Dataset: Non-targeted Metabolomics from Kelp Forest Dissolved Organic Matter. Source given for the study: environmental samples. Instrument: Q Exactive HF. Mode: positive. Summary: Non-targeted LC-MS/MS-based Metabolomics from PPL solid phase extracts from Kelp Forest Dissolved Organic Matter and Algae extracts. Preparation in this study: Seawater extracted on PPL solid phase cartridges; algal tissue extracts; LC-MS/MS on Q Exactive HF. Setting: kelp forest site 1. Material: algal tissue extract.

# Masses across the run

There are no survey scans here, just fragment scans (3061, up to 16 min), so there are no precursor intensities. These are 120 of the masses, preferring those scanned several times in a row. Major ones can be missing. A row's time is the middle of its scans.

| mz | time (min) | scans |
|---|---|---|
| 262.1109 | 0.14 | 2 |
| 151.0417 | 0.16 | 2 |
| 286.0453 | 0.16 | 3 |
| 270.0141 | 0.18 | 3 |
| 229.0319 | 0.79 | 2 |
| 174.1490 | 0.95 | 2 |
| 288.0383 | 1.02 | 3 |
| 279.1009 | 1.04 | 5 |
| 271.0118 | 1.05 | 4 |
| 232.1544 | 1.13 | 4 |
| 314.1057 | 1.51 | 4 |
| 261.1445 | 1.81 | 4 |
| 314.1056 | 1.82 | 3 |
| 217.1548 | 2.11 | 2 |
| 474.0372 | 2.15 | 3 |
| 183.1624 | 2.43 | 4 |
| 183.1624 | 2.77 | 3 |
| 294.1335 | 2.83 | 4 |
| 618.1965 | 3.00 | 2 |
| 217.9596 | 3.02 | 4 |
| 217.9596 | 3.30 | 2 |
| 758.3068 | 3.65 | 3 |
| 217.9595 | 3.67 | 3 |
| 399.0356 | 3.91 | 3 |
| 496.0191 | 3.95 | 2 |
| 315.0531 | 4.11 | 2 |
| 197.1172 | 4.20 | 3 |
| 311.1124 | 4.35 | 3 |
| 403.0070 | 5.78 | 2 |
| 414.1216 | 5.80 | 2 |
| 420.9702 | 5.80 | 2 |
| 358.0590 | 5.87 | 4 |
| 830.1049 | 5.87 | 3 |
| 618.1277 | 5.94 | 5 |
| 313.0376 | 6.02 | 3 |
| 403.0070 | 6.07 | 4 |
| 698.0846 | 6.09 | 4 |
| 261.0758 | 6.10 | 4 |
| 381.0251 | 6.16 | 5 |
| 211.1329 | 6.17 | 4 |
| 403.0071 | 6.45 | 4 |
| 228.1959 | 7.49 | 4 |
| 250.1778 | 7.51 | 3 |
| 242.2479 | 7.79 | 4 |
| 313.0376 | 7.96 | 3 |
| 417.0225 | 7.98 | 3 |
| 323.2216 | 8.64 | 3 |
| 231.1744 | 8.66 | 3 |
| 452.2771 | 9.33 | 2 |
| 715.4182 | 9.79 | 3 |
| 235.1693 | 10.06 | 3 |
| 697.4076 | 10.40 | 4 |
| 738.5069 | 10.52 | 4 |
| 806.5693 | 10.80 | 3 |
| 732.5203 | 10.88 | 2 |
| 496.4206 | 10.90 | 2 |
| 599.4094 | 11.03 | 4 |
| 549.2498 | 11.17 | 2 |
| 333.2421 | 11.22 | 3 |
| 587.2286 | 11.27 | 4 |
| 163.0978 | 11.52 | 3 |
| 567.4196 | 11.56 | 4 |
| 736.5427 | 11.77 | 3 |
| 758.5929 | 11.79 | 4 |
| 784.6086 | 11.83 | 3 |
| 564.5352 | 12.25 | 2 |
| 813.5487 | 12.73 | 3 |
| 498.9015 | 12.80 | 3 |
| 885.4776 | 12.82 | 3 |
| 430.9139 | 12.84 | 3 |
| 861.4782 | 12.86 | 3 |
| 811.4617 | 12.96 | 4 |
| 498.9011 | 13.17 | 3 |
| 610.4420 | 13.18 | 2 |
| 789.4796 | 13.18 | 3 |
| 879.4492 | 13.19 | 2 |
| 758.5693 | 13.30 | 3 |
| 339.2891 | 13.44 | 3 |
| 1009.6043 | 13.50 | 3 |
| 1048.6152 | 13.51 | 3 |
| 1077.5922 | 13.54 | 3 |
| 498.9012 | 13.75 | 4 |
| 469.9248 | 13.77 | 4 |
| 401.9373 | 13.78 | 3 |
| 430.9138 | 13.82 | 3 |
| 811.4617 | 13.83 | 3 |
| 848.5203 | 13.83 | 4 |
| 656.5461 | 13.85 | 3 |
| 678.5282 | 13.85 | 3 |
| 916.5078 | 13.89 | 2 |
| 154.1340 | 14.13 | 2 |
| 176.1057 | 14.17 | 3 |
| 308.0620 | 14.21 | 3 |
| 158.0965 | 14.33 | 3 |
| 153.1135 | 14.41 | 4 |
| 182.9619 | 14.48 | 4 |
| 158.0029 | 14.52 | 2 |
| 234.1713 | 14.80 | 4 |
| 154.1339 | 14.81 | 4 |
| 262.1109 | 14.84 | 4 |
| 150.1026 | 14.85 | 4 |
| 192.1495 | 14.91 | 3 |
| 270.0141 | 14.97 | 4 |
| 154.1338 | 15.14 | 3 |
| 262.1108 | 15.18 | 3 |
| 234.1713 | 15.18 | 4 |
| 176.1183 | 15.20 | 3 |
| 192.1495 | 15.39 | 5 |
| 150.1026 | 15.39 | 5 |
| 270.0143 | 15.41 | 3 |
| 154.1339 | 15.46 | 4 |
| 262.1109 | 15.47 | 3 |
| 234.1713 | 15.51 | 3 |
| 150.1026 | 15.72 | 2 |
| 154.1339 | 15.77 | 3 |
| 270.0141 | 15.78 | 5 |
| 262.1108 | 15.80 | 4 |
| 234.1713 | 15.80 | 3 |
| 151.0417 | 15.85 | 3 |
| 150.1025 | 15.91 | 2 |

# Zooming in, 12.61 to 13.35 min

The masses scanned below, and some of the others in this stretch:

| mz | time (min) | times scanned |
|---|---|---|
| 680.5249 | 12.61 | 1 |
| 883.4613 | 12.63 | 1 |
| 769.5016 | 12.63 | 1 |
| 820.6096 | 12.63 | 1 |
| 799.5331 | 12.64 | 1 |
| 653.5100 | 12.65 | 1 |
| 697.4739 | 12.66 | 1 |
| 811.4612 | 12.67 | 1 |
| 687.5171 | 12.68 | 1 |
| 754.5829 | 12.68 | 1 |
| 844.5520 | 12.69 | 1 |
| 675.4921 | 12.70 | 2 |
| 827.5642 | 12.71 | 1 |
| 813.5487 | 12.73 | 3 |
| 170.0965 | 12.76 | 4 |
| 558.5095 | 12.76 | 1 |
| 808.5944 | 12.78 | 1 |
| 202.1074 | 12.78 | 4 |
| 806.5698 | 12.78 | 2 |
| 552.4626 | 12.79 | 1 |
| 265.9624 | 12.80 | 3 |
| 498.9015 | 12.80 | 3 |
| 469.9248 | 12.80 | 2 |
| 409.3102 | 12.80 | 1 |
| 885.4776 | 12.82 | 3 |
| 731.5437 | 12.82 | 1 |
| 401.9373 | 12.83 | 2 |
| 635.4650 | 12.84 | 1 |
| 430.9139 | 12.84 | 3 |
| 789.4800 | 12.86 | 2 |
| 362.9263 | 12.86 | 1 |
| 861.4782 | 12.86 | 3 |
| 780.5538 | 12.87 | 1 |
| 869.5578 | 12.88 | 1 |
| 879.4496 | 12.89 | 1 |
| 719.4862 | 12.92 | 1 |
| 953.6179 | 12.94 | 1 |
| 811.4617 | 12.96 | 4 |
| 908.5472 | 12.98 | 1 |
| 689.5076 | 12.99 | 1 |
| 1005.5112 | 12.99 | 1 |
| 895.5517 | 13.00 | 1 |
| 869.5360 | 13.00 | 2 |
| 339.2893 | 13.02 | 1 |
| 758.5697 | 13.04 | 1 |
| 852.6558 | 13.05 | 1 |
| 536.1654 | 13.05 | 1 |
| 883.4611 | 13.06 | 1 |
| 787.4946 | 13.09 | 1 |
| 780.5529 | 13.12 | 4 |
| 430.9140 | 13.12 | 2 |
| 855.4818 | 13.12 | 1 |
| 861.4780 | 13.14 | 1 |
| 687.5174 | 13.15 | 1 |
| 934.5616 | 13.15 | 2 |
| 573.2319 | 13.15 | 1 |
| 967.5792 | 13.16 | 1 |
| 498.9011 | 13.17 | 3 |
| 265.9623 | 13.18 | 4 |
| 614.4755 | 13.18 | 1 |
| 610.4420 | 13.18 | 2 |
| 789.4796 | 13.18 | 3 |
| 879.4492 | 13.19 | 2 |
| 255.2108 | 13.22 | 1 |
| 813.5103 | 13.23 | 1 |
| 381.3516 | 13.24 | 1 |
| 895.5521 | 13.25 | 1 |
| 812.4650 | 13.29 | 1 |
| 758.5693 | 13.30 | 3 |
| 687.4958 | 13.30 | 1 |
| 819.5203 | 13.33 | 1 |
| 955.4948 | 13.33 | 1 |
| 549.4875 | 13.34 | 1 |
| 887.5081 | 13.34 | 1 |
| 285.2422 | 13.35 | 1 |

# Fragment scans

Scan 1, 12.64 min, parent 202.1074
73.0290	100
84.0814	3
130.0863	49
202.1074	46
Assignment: Ion formula C9H16NO4+; adduct and structure open.

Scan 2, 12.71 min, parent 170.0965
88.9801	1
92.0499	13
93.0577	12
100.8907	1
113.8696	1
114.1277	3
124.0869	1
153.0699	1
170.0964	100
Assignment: Peaks explained: 153.0699 C12H9+, 92.0499 C6H6N+. Ion formula C12H12N+; adduct and structure open.

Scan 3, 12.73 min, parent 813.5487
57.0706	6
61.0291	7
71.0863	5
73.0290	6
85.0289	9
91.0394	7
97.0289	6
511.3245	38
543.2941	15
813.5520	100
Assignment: Fragments with one fitting formula: 97.0289 C5H5O2+, 91.0394 C3H7O3+, 85.0289 C4H5O2+, 73.0290 C3H5O2+.

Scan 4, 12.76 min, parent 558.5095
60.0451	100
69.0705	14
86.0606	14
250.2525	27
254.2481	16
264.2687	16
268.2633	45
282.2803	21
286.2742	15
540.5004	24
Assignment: Fragments: 540.5004 C33H66NO4+, 268.2633 C17H34NO+, 60.0451 C2H6NO+. Ion C33H68NO5+, likely [M+H]+ of C33H67NO5; structure open. Likely class: Sphingolipids.

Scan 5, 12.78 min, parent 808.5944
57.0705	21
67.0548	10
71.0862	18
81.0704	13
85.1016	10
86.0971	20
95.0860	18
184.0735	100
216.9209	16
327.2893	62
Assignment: Fragments with one fitting formula: 95.0860 C7H11+, 86.0971 C5H12N+, 81.0704 C6H9+, 71.0862 C5H11+, 67.0548 C5H7+.

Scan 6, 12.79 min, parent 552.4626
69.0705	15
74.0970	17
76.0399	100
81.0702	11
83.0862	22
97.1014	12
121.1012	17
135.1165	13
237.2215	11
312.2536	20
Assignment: Ion C33H62NO5+, likely [M+H]+ of C33H61NO5; structure open.
Chance of each structure for C33H61NO5 [M+H]+: CC(C)CCCCCCCC=CCCC(=O)OC(CCCCCCCCCCC(C)C)CC(=O)NCC(=O)O, p=18% | 2-[8-[(Z)-pentadec-9-enoyl]oxyhexadecanoylamino]acetic acid, CCCCCC=CCCCCCCCC(=O)OC(CCCCCCCC)CCCCCCC(=O)NCC(=O)O, p=6% | 2-[8-[(Z)-hexadec-9-enoyl]oxypentadecanoylamino]acetic acid, CCCCCCC=CCCCCCCCC(=O)OC(CCCCCCC)CCCCCCC(=O)NCC(=O)O, p=3% | other, p=73%

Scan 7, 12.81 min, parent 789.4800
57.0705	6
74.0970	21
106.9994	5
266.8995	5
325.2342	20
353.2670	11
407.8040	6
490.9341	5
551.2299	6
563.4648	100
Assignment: Ion C39H74NaO12S+, likely [M+Na]+ of C39H74O12S; structure open. A better scan would help confirm this.

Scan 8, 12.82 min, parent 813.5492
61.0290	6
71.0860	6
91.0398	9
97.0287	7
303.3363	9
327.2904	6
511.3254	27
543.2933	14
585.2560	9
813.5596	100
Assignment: Fragments with one fitting formula: 97.0287 C5H5O2+, 71.0860 C5H11+, 61.0290 C2H5O2+.

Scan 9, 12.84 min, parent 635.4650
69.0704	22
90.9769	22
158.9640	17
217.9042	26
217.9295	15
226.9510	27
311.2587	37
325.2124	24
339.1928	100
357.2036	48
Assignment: Fragments with one fitting formula: 69.0704 C5H9+.

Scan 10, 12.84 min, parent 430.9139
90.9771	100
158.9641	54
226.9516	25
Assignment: Reads as salt cluster ion.

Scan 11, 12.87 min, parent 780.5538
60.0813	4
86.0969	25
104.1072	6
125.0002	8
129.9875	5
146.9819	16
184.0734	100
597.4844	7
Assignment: Fragment formulas: 184.0734 C5H15NO4P+, 86.0969 C5H12N+. A weak lead: PC 36:5, C44H78NO8P, [M+H]+.

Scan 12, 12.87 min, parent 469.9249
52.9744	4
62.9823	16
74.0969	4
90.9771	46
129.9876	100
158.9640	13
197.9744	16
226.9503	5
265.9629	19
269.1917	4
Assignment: Reads as inorganic or metal-containing ion.

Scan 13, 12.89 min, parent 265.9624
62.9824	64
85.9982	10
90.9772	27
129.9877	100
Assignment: Reads as inorganic or metal-containing ion.

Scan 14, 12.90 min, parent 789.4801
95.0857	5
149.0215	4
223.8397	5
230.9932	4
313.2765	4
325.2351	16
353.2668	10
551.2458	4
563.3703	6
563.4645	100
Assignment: A weak lead: SQDG 30:0, C39H74O12S, [M+Na]+.

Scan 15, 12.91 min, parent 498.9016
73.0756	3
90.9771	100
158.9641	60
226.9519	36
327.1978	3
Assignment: Reads as salt cluster ion.

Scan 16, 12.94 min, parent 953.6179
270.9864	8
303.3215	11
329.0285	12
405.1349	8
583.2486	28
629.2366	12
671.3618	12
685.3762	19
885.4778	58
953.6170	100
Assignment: No annotation.

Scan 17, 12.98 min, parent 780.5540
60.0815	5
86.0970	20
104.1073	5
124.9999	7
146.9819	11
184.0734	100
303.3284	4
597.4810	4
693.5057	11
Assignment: Assigned ions: 184.0734 C5H15NO4P+, 124.9999 C2H6O4P+, 104.1073 C5H14NO+, 86.0970 C5H12N+. Probably PC 36:5, C44H78NO8P, as [M+H]+.

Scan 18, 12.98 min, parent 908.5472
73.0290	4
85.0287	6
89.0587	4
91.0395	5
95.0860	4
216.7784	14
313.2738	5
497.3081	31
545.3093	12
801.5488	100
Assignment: Fragments with one fitting formula: 91.0395 C3H7O3+, 85.0287 C4H5O2+.

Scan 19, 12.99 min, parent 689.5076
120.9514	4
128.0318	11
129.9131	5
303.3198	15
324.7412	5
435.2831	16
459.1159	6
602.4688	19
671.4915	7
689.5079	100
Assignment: Tentative composition C38H70N2NaO7+. A better scan would help confirm this.

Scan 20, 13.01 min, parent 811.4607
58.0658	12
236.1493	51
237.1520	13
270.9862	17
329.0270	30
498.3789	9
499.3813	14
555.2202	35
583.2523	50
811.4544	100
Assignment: No annotation.

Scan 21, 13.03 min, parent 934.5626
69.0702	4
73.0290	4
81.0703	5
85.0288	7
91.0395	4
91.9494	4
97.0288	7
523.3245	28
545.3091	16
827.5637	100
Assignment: Fragments with one fitting formula: 97.0288 C5H5O2+, 85.0288 C4H5O2+.

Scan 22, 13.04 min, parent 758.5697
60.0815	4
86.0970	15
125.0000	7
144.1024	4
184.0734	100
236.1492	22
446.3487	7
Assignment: Lipid: PC 34:2 (C42H80NO8P, [M+H]+).

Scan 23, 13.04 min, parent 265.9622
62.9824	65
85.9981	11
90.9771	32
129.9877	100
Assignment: Reads as inorganic or metal-containing ion.

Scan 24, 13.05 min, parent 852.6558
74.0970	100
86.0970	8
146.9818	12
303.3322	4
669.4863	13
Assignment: Fragments with one fitting formula: 86.0970 C5H12N+, 74.0970 C4H12N+.

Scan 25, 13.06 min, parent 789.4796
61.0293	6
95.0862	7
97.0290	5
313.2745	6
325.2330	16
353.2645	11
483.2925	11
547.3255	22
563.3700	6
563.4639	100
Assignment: Fragments: 313.2745 C19H37O3+, 97.0290 C5H5O2+, 95.0862 C7H11+, 61.0293 C2H5O2+. Ion C39H74NaO12S+, likely [M+Na]+ of C39H74O12S; structure open.

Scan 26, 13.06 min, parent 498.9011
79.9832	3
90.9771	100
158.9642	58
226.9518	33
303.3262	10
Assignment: Reads as salt cluster ion.

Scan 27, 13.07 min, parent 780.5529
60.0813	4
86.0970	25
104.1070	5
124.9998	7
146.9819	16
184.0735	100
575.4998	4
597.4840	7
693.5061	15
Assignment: Tentative composition C42H80NNaO8P+. Another ion of the same compound would help confirm this.

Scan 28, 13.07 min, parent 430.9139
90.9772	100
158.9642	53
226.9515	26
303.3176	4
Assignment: Reads as salt cluster ion.

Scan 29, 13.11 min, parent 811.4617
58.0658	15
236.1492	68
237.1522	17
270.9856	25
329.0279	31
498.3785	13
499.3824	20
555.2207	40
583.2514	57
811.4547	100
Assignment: Unassigned.

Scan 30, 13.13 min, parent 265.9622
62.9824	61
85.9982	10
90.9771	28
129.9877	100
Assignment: Reads as inorganic or metal-containing ion.

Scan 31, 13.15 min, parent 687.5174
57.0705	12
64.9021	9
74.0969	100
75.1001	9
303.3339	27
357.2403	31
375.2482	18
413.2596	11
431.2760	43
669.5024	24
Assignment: Fragments with one fitting formula: 74.0969 C4H12N+, 57.0705 C4H9+.

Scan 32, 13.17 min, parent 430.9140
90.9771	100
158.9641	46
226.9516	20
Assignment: Reads as salt cluster ion.

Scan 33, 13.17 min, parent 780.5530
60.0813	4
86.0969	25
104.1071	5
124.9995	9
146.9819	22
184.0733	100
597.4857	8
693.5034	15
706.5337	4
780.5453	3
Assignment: Tentative composition C42H80NNaO8P+. Another ion of the same compound would help confirm this.

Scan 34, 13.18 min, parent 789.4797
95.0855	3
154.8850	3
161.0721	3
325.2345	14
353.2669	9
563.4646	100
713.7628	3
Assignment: A weak lead: SQDG 30:0, C39H74O12S, [M+Na]+.

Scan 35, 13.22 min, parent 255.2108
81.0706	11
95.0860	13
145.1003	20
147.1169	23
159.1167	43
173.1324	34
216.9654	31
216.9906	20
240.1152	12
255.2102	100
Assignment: Fragment formulas: 173.1324 C13H17+, 159.1167 C12H15+. Tentative composition C19H27+.

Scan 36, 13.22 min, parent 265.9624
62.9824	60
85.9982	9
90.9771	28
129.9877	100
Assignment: Reads as inorganic or metal-containing ion.

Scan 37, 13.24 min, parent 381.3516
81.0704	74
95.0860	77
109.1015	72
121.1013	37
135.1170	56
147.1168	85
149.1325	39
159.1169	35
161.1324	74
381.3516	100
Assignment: Fragments: 161.1324 C12H17+, 147.1168 C11H15+, 135.1170 C10H15+, 109.1015 C8H13+, 95.0860 C7H11+, 81.0704 C6H9+. Ion formula C28H45+; adduct and structure open.

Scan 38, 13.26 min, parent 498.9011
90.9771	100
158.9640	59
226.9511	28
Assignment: Reads as salt cluster ion.

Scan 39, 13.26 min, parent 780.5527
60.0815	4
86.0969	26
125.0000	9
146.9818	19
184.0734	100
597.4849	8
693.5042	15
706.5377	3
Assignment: Tentative composition C42H80NNaO8P+. Another ion of the same compound would help confirm this.

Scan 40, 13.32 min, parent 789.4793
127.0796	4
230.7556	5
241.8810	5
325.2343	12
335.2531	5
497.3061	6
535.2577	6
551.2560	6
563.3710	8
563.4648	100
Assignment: A weak lead: SQDG 30:0, C39H74O12S, [M+Na]+. A better scan would help confirm this.

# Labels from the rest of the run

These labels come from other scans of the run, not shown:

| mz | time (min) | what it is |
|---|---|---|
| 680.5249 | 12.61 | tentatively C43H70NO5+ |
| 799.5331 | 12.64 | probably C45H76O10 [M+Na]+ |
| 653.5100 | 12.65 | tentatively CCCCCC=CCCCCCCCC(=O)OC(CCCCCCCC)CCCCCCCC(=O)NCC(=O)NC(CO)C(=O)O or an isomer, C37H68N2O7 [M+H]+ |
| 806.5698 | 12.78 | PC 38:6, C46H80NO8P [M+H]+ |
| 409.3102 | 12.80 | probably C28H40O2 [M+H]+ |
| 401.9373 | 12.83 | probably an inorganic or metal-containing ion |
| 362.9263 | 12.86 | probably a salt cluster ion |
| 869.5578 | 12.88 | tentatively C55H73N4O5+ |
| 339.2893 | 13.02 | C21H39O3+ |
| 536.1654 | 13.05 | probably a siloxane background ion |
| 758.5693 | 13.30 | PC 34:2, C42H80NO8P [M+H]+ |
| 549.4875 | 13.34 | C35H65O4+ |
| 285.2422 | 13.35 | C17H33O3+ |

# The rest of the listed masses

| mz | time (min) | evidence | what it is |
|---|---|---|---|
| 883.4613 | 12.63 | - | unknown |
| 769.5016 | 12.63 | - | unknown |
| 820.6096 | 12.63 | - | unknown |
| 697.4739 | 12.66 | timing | probably [M+2Na-H]+ of the molecule that gives 653.5100 (C37H68N2O7) |
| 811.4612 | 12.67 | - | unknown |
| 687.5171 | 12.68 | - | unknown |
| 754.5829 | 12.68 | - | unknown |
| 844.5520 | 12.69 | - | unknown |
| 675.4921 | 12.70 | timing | probably [M+Na]+ of the molecule that gives 653.5100 (C37H68N2O7) |
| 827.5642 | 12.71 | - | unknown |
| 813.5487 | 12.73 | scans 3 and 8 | unknown |
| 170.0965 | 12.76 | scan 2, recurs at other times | C12H12N+ (perhaps background, or a peak's tail) |
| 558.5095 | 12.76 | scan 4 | probably C33H67NO5 [M+H]+ |
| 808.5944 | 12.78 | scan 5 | unknown |
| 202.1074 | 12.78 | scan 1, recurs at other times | C9H16NO4+ (perhaps background, or a peak's tail) |
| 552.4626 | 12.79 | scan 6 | probably C33H61NO5 [M+H]+ |
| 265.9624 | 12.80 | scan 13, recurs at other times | probably an inorganic or metal-containing ion (perhaps background, or a peak's tail) |
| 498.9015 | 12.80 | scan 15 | probably a salt cluster ion |
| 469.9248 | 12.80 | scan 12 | probably an inorganic or metal-containing ion |
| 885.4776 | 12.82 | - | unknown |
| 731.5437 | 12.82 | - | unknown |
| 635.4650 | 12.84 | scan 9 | unknown |
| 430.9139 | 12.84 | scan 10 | probably a salt cluster ion |
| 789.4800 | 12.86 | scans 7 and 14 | tentatively SQDG 30:0, C39H74O12S [M+Na]+ |
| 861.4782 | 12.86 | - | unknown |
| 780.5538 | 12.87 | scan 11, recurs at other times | tentatively PC 36:5, C44H78NO8P [M+H]+ (perhaps background, or a peak's tail) |
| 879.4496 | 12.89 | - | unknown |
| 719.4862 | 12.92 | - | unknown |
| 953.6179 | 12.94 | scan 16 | unknown |
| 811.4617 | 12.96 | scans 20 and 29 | unknown |
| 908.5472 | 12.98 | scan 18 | unknown |
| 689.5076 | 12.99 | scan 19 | tentatively C38H70N2NaO7+ |
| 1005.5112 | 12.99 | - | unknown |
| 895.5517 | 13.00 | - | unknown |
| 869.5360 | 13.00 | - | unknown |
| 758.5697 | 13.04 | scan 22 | PC 34:2, C42H80NO8P [M+H]+ |
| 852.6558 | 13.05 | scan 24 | unknown |
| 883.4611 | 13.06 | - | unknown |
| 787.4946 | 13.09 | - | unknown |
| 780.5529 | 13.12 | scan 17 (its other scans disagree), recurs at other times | likely PC 36:5, C44H78NO8P [M+H]+ (perhaps background, or a peak's tail) |
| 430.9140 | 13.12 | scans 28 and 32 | probably a salt cluster ion |
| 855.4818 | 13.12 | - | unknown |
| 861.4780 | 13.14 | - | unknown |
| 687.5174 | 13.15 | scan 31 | unknown |
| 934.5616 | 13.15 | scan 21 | unknown |
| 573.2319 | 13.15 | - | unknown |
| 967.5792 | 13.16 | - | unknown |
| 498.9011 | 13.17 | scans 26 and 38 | probably a salt cluster ion |
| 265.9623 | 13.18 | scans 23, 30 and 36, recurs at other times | probably an inorganic or metal-containing ion (perhaps background, or a peak's tail) |
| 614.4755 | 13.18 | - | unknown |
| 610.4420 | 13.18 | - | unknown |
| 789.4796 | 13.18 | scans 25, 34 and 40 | tentatively SQDG 30:0, C39H74O12S [M+Na]+ |
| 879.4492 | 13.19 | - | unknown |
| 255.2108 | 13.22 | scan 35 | tentatively C19H27+ |
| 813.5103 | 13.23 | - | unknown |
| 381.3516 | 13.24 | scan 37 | C28H45+ |
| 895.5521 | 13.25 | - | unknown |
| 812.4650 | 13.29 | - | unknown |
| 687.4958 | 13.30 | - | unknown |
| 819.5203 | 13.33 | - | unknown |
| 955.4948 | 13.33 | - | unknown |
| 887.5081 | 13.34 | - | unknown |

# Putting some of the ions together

- At 12.65 min, 3 masses probably come from one molecule, tentatively CCCCCC=CCCCCCCCC(=O)OC(CCCCCCCC)CCCCCCCC(=O)NCC(=O)NC(CO)C(=O)O or an isomer (C37H68N2O7): 653.5100 [M+H]+, 675.4921 [M+Na]+ and 697.4739 [M+2Na-H]+.